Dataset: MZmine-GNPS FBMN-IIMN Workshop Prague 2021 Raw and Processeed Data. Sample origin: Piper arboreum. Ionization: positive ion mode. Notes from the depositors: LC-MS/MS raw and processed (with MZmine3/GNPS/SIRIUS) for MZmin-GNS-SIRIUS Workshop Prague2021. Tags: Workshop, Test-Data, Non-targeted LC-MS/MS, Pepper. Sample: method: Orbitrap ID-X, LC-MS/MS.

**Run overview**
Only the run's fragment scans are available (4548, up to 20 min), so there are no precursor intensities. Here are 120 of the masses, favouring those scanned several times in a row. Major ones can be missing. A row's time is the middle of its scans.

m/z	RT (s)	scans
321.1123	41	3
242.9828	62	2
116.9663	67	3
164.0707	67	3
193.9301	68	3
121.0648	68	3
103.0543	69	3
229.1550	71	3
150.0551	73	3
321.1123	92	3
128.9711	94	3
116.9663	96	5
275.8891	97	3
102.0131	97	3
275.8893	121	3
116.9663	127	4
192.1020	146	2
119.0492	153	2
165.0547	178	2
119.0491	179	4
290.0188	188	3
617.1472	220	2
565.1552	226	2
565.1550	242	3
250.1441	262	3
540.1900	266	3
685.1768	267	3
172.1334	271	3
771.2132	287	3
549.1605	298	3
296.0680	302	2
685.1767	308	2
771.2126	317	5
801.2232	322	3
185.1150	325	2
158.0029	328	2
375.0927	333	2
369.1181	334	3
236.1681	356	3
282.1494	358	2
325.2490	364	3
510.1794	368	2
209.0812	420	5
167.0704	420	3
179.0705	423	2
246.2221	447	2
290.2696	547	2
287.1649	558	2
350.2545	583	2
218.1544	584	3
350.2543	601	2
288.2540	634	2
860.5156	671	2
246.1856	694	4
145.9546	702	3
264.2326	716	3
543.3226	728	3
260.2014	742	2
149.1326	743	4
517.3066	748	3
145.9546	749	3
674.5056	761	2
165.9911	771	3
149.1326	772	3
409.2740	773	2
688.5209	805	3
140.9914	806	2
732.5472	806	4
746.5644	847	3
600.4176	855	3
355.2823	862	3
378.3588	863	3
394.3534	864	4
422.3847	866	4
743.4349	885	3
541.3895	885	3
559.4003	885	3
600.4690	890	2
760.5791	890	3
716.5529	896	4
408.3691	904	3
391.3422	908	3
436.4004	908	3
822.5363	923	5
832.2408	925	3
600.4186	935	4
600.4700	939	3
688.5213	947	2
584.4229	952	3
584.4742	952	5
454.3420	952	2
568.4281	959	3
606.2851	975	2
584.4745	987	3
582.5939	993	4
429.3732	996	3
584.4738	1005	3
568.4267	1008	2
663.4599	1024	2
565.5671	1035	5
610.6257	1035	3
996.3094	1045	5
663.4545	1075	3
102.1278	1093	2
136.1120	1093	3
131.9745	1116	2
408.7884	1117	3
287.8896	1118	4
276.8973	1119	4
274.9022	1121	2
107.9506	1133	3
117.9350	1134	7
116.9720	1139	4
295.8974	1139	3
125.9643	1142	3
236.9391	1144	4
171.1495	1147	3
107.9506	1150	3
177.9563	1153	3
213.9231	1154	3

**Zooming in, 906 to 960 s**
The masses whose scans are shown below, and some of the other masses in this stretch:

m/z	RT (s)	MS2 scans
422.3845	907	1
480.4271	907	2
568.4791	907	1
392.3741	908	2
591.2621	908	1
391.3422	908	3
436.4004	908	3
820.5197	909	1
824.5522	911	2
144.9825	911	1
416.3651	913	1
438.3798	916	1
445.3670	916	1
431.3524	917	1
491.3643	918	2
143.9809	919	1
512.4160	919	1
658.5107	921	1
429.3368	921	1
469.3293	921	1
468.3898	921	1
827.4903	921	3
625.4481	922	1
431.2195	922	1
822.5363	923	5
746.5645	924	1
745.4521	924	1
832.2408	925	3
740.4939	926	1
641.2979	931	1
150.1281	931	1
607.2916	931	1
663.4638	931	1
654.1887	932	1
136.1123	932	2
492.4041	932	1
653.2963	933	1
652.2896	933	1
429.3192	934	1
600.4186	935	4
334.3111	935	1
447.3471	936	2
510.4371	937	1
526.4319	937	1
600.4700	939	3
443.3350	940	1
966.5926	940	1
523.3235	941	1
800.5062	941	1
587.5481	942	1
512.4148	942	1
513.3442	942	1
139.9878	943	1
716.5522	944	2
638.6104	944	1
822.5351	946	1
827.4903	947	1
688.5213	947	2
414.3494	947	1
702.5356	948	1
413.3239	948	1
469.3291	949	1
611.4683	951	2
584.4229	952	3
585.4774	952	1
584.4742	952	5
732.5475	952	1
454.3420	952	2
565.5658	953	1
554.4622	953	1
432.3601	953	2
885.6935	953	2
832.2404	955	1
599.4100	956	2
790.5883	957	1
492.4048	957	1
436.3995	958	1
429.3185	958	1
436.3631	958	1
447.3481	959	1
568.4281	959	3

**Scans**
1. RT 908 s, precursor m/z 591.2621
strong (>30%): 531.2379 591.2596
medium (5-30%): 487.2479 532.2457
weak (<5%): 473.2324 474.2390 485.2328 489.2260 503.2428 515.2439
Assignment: Mass differences fit C2H4O2 to 531.2379. Formula candidates: C22H43N2O16+ 0.28. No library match.

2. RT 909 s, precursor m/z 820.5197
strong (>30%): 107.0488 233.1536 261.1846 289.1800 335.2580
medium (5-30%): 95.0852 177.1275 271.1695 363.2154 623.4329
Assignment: Small ions: 107.0488 C7H7O+, 95.0852 C7H11+. No formula scored well. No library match.

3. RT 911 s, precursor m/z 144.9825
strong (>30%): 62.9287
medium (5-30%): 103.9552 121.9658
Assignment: Likely inorganic or metal-containing ion. Confidence 0.80.

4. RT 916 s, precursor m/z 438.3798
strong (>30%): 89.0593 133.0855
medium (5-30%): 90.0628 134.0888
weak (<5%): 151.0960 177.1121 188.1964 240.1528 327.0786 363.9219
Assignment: Likely formula C23H48O6 ([M+NH4]+, ion C23H52NO6+). Confidence 0.89. Likely class: Organooxygen compounds.
Structure candidates for C23H48O6 [M+NH4]+, most likely first:
2-[2-[2-[2-(2-tridecoxyethoxy)ethoxy]ethoxy]ethoxy]ethanol, CCCCCCCCCCCCCOCCOCCOCCOCCOCCO: 10%
CCCCCCCCCCCC(C)OCCOCCOCCOCCOCCO (in silico): 7%
other: 83%

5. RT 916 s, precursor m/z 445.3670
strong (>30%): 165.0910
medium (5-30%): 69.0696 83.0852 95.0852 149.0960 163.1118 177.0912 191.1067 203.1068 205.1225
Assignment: Likely formula C29H48O3 ([M+H]+, ion C29H49O3+). Confidence 0.72. Likely class: Prenol lipids.
Structure candidates for C29H48O3 [M+H]+, most likely first:
Cc1c(C)c2c(c(C)c1O)CC(=O)C(C)(CCCC(C)CCCC(C)CCCC(C)C)O2: 9%
Cc1c(C)c2c(c(C)c1O)CCC(C)(CCCC(C)CCCC(C)CCCC1(C)CO1)O2 (in silico): 7%
Cc1c(C)c2c(c(C)c1O)CCC(C)(CCCC(C)CCCC(C)CCC1OC1(C)C)O2 (in silico): 3%
other: 81%
Peak assignments:
69.0696: C5H9+
83.0852: C6H11+
95.0852: C7H11+
149.0960: C10H13O+
163.1118: C11H15O+
165.0910: C10H13O2+
177.0912: C11H13O2+
191.1067: C12H15O2+
203.1068: C13H15O2+
205.1225: C13H17O2+

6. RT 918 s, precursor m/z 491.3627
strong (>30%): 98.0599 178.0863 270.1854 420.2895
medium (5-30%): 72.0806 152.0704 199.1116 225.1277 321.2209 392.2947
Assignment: Small ions: 152.0704 C8H10NO2+, 98.0599 C5H8NO+, 72.0806 C4H10N+. Formula candidates: C32H47N2O2+ 0.18. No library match.

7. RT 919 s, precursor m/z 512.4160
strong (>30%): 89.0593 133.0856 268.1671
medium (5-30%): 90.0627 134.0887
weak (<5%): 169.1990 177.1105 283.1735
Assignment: Tentatively Dodecylheptaglycol, CCCCCCCCCCCCOCCOCCOCCOCCOCCOCCOCCO or a related isomer (C26H54O8, [M+NH4]+). Confidence 0.51. Likely class: Organooxygen compounds.
Structure candidates for C26H54O8 [M+NH4]+, most likely first:
Dodecylheptaglycol, CCCCCCCCCCCCOCCOCCOCCOCCOCCOCCOCCO: 33%
other: 67%
Peak assignments:
89.0593: C4H9O2+
133.0856: C6H13O3+
268.1671: C15H24O4+•
283.1735: C12H27O7+

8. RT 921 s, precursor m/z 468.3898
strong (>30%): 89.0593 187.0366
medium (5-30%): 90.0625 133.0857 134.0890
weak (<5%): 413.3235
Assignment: Best ion formula, uncertain: C24H54NO7+. Some main peaks are unassigned, so the spectrum may be mixed.

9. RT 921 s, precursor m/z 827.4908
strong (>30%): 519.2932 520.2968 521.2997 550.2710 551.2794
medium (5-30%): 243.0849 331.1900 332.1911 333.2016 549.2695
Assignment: Likely formula C45H72O12 ([M+Na]+, ion C45H72NaO12+). Another ion of the same compound would help confirm this. Confidence 0.70.
Peak assignments:
243.0849: C11H15O6+
331.1900: C20H27O4+
333.2016: C18H30NaO4+
549.2695: C29H41O10+
550.2710: C27H43NaO10+•
551.2794: C27H44NaO10+

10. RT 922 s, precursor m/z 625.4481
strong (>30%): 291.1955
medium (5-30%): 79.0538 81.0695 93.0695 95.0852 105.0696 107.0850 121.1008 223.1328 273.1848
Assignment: Best ion formula, uncertain: C39H61O6+. Confidence 0.56.
Peak assignments:
79.0538: C6H7+
81.0695: C6H9+
93.0695: C7H9+
95.0852: C7H11+
105.0696: C8H9+
107.0850: C8H11+
121.1008: C9H13+
223.1328: C13H19O3+
273.1848: C18H25O2+
291.1955: C18H27O3+

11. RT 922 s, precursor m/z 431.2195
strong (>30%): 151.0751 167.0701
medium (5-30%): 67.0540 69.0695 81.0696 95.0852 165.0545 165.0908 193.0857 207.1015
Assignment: Small ions: 167.0701 C9H11O3+, 165.0908 C10H13O2+, 95.0852 C7H11+, 81.0696 C6H9+, 69.0695 C5H9+, 67.0540 C5H7+. Formula candidates: C23H31N2O6+ 0.10; C26H32NaO4+ 0.09. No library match.

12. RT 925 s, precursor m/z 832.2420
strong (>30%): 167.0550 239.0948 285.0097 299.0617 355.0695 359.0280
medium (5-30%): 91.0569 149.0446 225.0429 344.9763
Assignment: Likely siloxane background ion. Confidence 0.95.

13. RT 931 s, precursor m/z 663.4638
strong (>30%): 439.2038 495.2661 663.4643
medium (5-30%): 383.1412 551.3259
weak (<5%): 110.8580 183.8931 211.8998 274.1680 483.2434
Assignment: Best ion formula, uncertain: C33H68NaO11+. Another ion of the same compound would help confirm this.

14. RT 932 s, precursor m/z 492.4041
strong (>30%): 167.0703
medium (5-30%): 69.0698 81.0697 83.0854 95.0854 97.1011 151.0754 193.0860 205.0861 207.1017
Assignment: Likely formula C30H50O4 ([M+NH4]+, ion C30H54NO4+). Confidence 0.78. Likely class: Prenol lipids.
Peak assignments:
69.0698: C5H9+
81.0697: C6H9+
83.0854: C6H11+
95.0854: C7H11+
97.1011: C7H13+
151.0754: C9H11O2+
167.0703: C9H11O3+
193.0860: C11H13O3+
205.0861: C12H13O3+
207.1017: C12H15O3+

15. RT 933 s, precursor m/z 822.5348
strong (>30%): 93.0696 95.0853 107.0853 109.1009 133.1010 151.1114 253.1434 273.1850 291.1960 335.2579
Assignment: Comes out with scan 9, and the two masses fit one molecule, C45H72O12, as [M+Na]+ there and [M+NH4]+ here. That would make the ion C45H76NO12+.
Peak assignments:
93.0696: C7H9+
95.0853: C7H11+
107.0853: C8H11+
109.1009: C8H13+
133.1010: C10H13+
151.1114: C10H15O+
253.1434: C14H21O4+
273.1850: C18H25O2+
335.2579: C21H35O3+

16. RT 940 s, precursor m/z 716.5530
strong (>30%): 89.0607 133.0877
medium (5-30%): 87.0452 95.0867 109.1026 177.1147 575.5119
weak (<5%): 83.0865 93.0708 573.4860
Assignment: Best ion formula, uncertain: C36H78NO12+. This scan alone may not settle the call.

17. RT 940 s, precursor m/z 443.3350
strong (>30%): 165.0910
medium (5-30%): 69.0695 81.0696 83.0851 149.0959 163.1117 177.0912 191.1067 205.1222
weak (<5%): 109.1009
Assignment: Small ions: 165.0910 C10H13O2+, 163.1117 C11H15O+, 149.0959 C10H13O+, 83.0851 C6H11+, 81.0696 C6H9+, 69.0695 C5H9+. Formula candidates: C23H48NaO6+ 0.09. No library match.

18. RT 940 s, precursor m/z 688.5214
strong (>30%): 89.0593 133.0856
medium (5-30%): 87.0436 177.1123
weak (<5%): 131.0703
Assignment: Likely formula C34H70O12 ([M+NH4]+, ion C34H74NO12+). Confidence 0.87. Likely class: Organooxygen compounds.
Structure candidates for C34H70O12 [M+NH4]+, most likely first:
CCCCCCCCCCCCOCCOCCOCCOCCOCCOCCOCCOCCOCCOCCOCCO: 36%
CCCCCCCCCCC(C)OCCOCCOCCOCCOCCOCCOCCOCCOCCOCCOCCO (in silico): 4%
other: 60%
Peak assignments:
87.0436: C4H7O2+
89.0593: C4H9O2+
133.0856: C6H13O3+
177.1123: C8H17O4+

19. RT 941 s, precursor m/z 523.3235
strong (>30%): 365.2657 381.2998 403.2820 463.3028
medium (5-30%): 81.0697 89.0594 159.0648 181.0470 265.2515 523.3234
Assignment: Likely formula C27H48O8 ([M+Na]+, ion C27H48NaO8+). Confidence 0.98.
Peak assignments:
81.0697: C6H9+
159.0648: C7H11O4+
181.0470: C7H10NaO4+
265.2515: C18H33O+
365.2657: C20H38NaO4+
381.2998: C23H41O4+
463.3028: C25H44NaO6+ (loss of C2H4O2)
523.3234: C27H48NaO8+ (precursor)

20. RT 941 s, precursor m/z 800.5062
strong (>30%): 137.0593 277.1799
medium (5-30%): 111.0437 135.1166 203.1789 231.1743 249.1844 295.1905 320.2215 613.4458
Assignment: Small ions: 135.1166 C10H15+, 111.0437 C6H7O2+. No formula scored well. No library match.

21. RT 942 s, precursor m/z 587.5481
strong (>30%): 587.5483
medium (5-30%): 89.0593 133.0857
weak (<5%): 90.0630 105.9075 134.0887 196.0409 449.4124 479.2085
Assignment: Best ion formula, uncertain: C36H72N2NaO2+. Another ion of the same compound would help confirm this. Confidence 0.63.

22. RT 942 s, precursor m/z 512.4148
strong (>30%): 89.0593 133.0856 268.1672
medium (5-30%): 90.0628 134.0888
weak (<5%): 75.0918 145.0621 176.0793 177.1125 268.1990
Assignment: Tentatively Dodecylheptaglycol, CCCCCCCCCCCCOCCOCCOCCOCCOCCOCCOCCO or a related isomer (C26H54O8, [M+NH4]+). Confidence 0.51. Likely class: Organooxygen compounds.
Structure candidates for C26H54O8 [M+NH4]+, most likely first:
Dodecylheptaglycol, CCCCCCCCCCCCOCCOCCOCCOCCOCCOCCOCCO: 32%
other: 68%
Peak assignments:
89.0593: C4H9O2+
133.0856: C6H13O3+
268.1672: C15H24O4+•

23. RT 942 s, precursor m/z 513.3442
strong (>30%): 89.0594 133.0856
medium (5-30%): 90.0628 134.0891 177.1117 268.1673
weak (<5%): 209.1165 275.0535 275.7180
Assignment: Best ion formula, uncertain: C32H46N2NaO2+. Another ion of the same compound would help confirm this. Confidence 0.70.
Peak assignments:
268.1673: C16H23NNaO+

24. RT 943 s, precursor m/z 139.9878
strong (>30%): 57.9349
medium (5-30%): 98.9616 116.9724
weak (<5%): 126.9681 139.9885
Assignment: Likely inorganic or metal-containing ion. Confidence 0.80.

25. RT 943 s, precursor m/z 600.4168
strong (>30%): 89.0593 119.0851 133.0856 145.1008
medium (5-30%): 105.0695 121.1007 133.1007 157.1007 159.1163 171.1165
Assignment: Small ions: 171.1165 C13H15+, 159.1163 C12H15+, 157.1007 C12H13+, 145.1008 C11H13+, 133.1007 C10H13+, 133.0856 C6H13O3+, 121.1007 C9H13+, 119.0851 C9H11+, 105.0695 C8H9+, 89.0593 C4H9O2+. Often a marker: 133.0856 (polyethylene glycol unit), 89.0593 (polyethylene glycol unit); isomers are possible. No formula scored well. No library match.

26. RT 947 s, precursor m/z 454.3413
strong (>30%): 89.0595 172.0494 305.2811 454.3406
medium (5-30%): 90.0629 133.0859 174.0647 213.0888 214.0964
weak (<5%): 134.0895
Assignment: Small ions: 172.0494 C9H6N3O+, 133.0859 C6H13O3+, 89.0595 C4H9O2+. Often a marker: 133.0859 (polyethylene glycol unit), 89.0595 (polyethylene glycol unit); isomers are possible. No formula scored well. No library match.

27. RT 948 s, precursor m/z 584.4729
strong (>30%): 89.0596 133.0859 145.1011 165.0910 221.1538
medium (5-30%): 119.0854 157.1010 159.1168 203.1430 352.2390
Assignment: Likely formula C30H62O9 ([M+NH4]+, ion C30H66NO9+). Confidence 0.88. Likely class: Organooxygen compounds. This scan alone may not settle the call.
Structure candidates for C30H62O9 [M+NH4]+, most likely first:
CCCCCCCCCCCCCCOCCOCCOCCOCCOCCOCCOCCOCCO: 36%
other: 64%
Peak assignments:
89.0596: C4H9O2+
119.0854: C9H11+
133.0859: C6H13O3+
145.1011: C11H13+
157.1010: C12H13+
159.1168: C12H15+
165.0910: C10H13O2+
203.1430: C14H19O+
221.1538: C14H21O2+

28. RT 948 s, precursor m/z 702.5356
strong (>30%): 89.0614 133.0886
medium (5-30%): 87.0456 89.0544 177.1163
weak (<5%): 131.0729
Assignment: Best ion formula, uncertain: C35H76NO12+. Some main peaks are unassigned, so the spectrum may be mixed.

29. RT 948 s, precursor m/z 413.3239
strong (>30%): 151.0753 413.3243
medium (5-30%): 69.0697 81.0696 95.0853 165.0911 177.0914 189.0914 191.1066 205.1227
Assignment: Ion formula C22H46NaO5+; adduct and structure open. Another ion of the same compound would help confirm this.

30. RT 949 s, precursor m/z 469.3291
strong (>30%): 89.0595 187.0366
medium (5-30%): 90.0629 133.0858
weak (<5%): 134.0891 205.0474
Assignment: Best ion formula, uncertain: C28H46NaO4+. Another ion of the same compound would help confirm this. Confidence 0.60.
Peak assignments:
187.0366: C9H8NaO3+

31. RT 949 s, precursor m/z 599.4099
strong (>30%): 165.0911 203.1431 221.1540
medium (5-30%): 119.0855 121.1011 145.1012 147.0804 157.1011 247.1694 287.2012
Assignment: Best ion formula, uncertain: C40H55O4+. Confidence 0.81.
Peak assignments:
119.0855: C9H11+
121.1011: C9H13+
145.1012: C11H13+
147.0804: C10H11O+
157.1011: C12H13+
165.0911: C10H13O2+
203.1431: C14H19O+
247.1694: C16H23O2+

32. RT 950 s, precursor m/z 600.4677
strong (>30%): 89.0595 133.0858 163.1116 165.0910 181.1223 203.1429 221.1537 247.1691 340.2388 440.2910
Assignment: [M+NH4]+ of C30H62O10; probably Polidocanol, CCCCCCCCCCCCOCCOCCOCCOCCOCCOCCOCCOCCOCCO or a near isomer. Confidence 0.81.
Structure candidates for C30H62O10 [M+NH4]+, most likely first:
Polidocanol, CCCCCCCCCCCCOCCOCCOCCOCCOCCOCCOCCOCCOCCO: 38%
other: 62%
Peak assignments:
89.0595: C4H9O2+
133.0858: C6H13O3+
163.1116: C11H15O+
165.0910: C10H13O2+
181.1223: C11H17O2+
203.1429: C14H19O+
221.1537: C14H21O2+
247.1691: C16H23O2+

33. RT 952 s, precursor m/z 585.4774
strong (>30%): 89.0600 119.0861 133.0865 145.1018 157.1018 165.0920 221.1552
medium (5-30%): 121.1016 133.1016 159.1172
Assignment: Best ion formula, uncertain: C30H66NO9+. What was isolated is the M+1 isotope of that ion.

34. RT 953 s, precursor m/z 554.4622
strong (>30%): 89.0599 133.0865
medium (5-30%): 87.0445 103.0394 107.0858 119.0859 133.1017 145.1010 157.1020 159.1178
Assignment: Small ions: 145.1010 C11H13+, 107.0858 C8H11+, 89.0599 C4H9O2+. Often a marker: 89.0599 (polyethylene glycol unit); isomers are possible. No formula scored well. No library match.

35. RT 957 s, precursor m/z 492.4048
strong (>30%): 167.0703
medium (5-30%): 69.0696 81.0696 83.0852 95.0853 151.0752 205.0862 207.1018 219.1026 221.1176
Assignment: Likely formula C30H50O4 ([M+NH4]+, ion C30H54NO4+). Confidence 0.78. Likely class: Prenol lipids.
Peak assignments:
69.0696: C5H9+
81.0696: C6H9+
83.0852: C6H11+
95.0853: C7H11+
151.0752: C9H11O2+
167.0703: C9H11O3+
205.0862: C12H13O3+
207.1018: C12H15O3+
221.1176: C13H17O3+

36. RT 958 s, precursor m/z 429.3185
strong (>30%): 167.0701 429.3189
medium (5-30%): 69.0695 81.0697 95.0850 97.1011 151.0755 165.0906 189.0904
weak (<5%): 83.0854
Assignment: Small ions: 167.0701 C9H11O3+, 151.0755 C9H11O2+, 97.1011 C7H13+, 95.0850 C7H11+, 83.0854 C6H11+, 81.0697 C6H9+, 69.0695 C5H9+. Formula candidates: C22H46NaO6+ 0.08. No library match.

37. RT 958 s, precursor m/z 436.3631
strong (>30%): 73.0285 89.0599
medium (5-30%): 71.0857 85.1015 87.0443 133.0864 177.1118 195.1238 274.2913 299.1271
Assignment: Likely formula C23H46O6 ([M+NH4]+, ion C23H50NO6+). Confidence 0.87. Likely class: Carboxylic acids and derivatives.
Structure candidates for C23H46O6 [M+NH4]+, most likely first:
CCCCCCCCCCCCCCOCCOCCOCCOCCOC=O (in silico): 21%
other: 79%
Peak assignments:
71.0857: C5H11+
73.0285: C3H5O2+
85.1015: C6H13+
87.0443: C4H7O2+

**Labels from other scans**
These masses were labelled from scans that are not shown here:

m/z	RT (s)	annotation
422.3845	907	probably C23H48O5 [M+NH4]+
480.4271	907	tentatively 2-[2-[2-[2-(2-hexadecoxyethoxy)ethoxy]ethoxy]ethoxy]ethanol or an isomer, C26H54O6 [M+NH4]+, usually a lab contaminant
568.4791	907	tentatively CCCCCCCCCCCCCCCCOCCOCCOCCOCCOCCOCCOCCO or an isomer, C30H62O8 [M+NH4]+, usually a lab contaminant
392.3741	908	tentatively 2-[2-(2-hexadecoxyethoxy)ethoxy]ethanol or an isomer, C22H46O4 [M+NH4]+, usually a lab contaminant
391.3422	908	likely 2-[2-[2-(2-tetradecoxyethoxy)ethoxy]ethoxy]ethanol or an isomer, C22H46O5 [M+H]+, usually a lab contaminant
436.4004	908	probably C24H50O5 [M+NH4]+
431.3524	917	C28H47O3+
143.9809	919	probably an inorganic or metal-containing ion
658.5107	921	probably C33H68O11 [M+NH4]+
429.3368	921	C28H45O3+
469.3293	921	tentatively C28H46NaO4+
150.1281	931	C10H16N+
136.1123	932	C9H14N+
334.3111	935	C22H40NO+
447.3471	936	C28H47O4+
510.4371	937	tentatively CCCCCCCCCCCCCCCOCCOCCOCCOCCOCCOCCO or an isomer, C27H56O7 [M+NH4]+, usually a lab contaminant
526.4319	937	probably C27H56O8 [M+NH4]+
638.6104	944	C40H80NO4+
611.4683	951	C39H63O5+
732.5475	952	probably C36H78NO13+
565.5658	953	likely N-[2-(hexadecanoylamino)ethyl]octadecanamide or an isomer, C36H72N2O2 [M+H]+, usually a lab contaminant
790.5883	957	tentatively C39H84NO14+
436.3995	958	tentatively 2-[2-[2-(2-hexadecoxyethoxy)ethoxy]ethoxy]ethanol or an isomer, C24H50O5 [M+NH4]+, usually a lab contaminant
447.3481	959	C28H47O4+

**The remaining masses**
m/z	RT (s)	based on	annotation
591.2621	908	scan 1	no label
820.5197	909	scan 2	no label
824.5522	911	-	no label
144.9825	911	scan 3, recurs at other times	probably an inorganic or metal-containing ion (perhaps background, or a peak's tail)
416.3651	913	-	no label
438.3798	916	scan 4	probably C23H48O6 [M+NH4]+
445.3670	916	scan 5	probably C29H48O3 [M+H]+
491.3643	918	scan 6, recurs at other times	no label (perhaps background, or a peak's tail)
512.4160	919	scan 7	tentatively Dodecylheptaglycol or an isomer, C26H54O8 [M+NH4]+, usually a lab contaminant
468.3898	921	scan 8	tentatively C24H54NO7+ (the spectrum may be mixed)
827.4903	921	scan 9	probably C45H72O12 [M+Na]+
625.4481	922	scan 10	tentatively C39H61O6+
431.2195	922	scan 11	no label
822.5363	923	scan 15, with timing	probably [M+NH4]+ of the molecule that gives 827.4903 (C45H72O12)
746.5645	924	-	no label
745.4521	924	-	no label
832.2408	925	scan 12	probably a siloxane background ion
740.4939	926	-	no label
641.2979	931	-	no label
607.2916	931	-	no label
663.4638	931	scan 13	tentatively C33H68NaO11+
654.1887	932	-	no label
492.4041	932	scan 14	probably C30H50O4 [M+NH4]+
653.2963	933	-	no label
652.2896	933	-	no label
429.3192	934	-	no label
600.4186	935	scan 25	no label
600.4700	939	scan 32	likely Polidocanol or an isomer, C30H62O10 [M+NH4]+, usually a lab contaminant
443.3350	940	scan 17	no label
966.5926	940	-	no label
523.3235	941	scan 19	probably C27H48O8 [M+Na]+
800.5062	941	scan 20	no label
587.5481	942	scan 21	tentatively C36H72N2NaO2+
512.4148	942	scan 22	tentatively Dodecylheptaglycol or an isomer, C26H54O8 [M+NH4]+, usually a lab contaminant
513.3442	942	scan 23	tentatively C32H46N2NaO2+
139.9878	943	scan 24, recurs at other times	probably an inorganic or metal-containing ion (perhaps background, or a peak's tail)
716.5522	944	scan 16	tentatively C36H78NO12+
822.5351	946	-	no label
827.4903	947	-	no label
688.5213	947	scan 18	probably C34H70O12 [M+NH4]+
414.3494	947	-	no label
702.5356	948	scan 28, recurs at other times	tentatively C35H76NO12+ (the spectrum may be mixed) (perhaps background, or a peak's tail)
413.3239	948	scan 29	probably C22H46NaO5+
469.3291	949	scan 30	tentatively C28H46NaO4+
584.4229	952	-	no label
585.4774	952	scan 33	perhaps an isotope peak of C30H66NO9+
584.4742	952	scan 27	probably C30H62O9 [M+NH4]+
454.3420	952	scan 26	no label
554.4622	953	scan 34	no label
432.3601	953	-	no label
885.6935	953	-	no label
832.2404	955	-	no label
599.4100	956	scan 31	tentatively C40H55O4+
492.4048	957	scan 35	probably C30H50O4 [M+NH4]+
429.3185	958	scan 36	no label
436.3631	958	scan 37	probably C23H46O6 [M+NH4]+
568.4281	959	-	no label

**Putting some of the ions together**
- At 921 s, 2 masses probably come from one molecule, C45H72O12: 827.4903 [M+Na]+ and 822.5363 [M+NH4]+.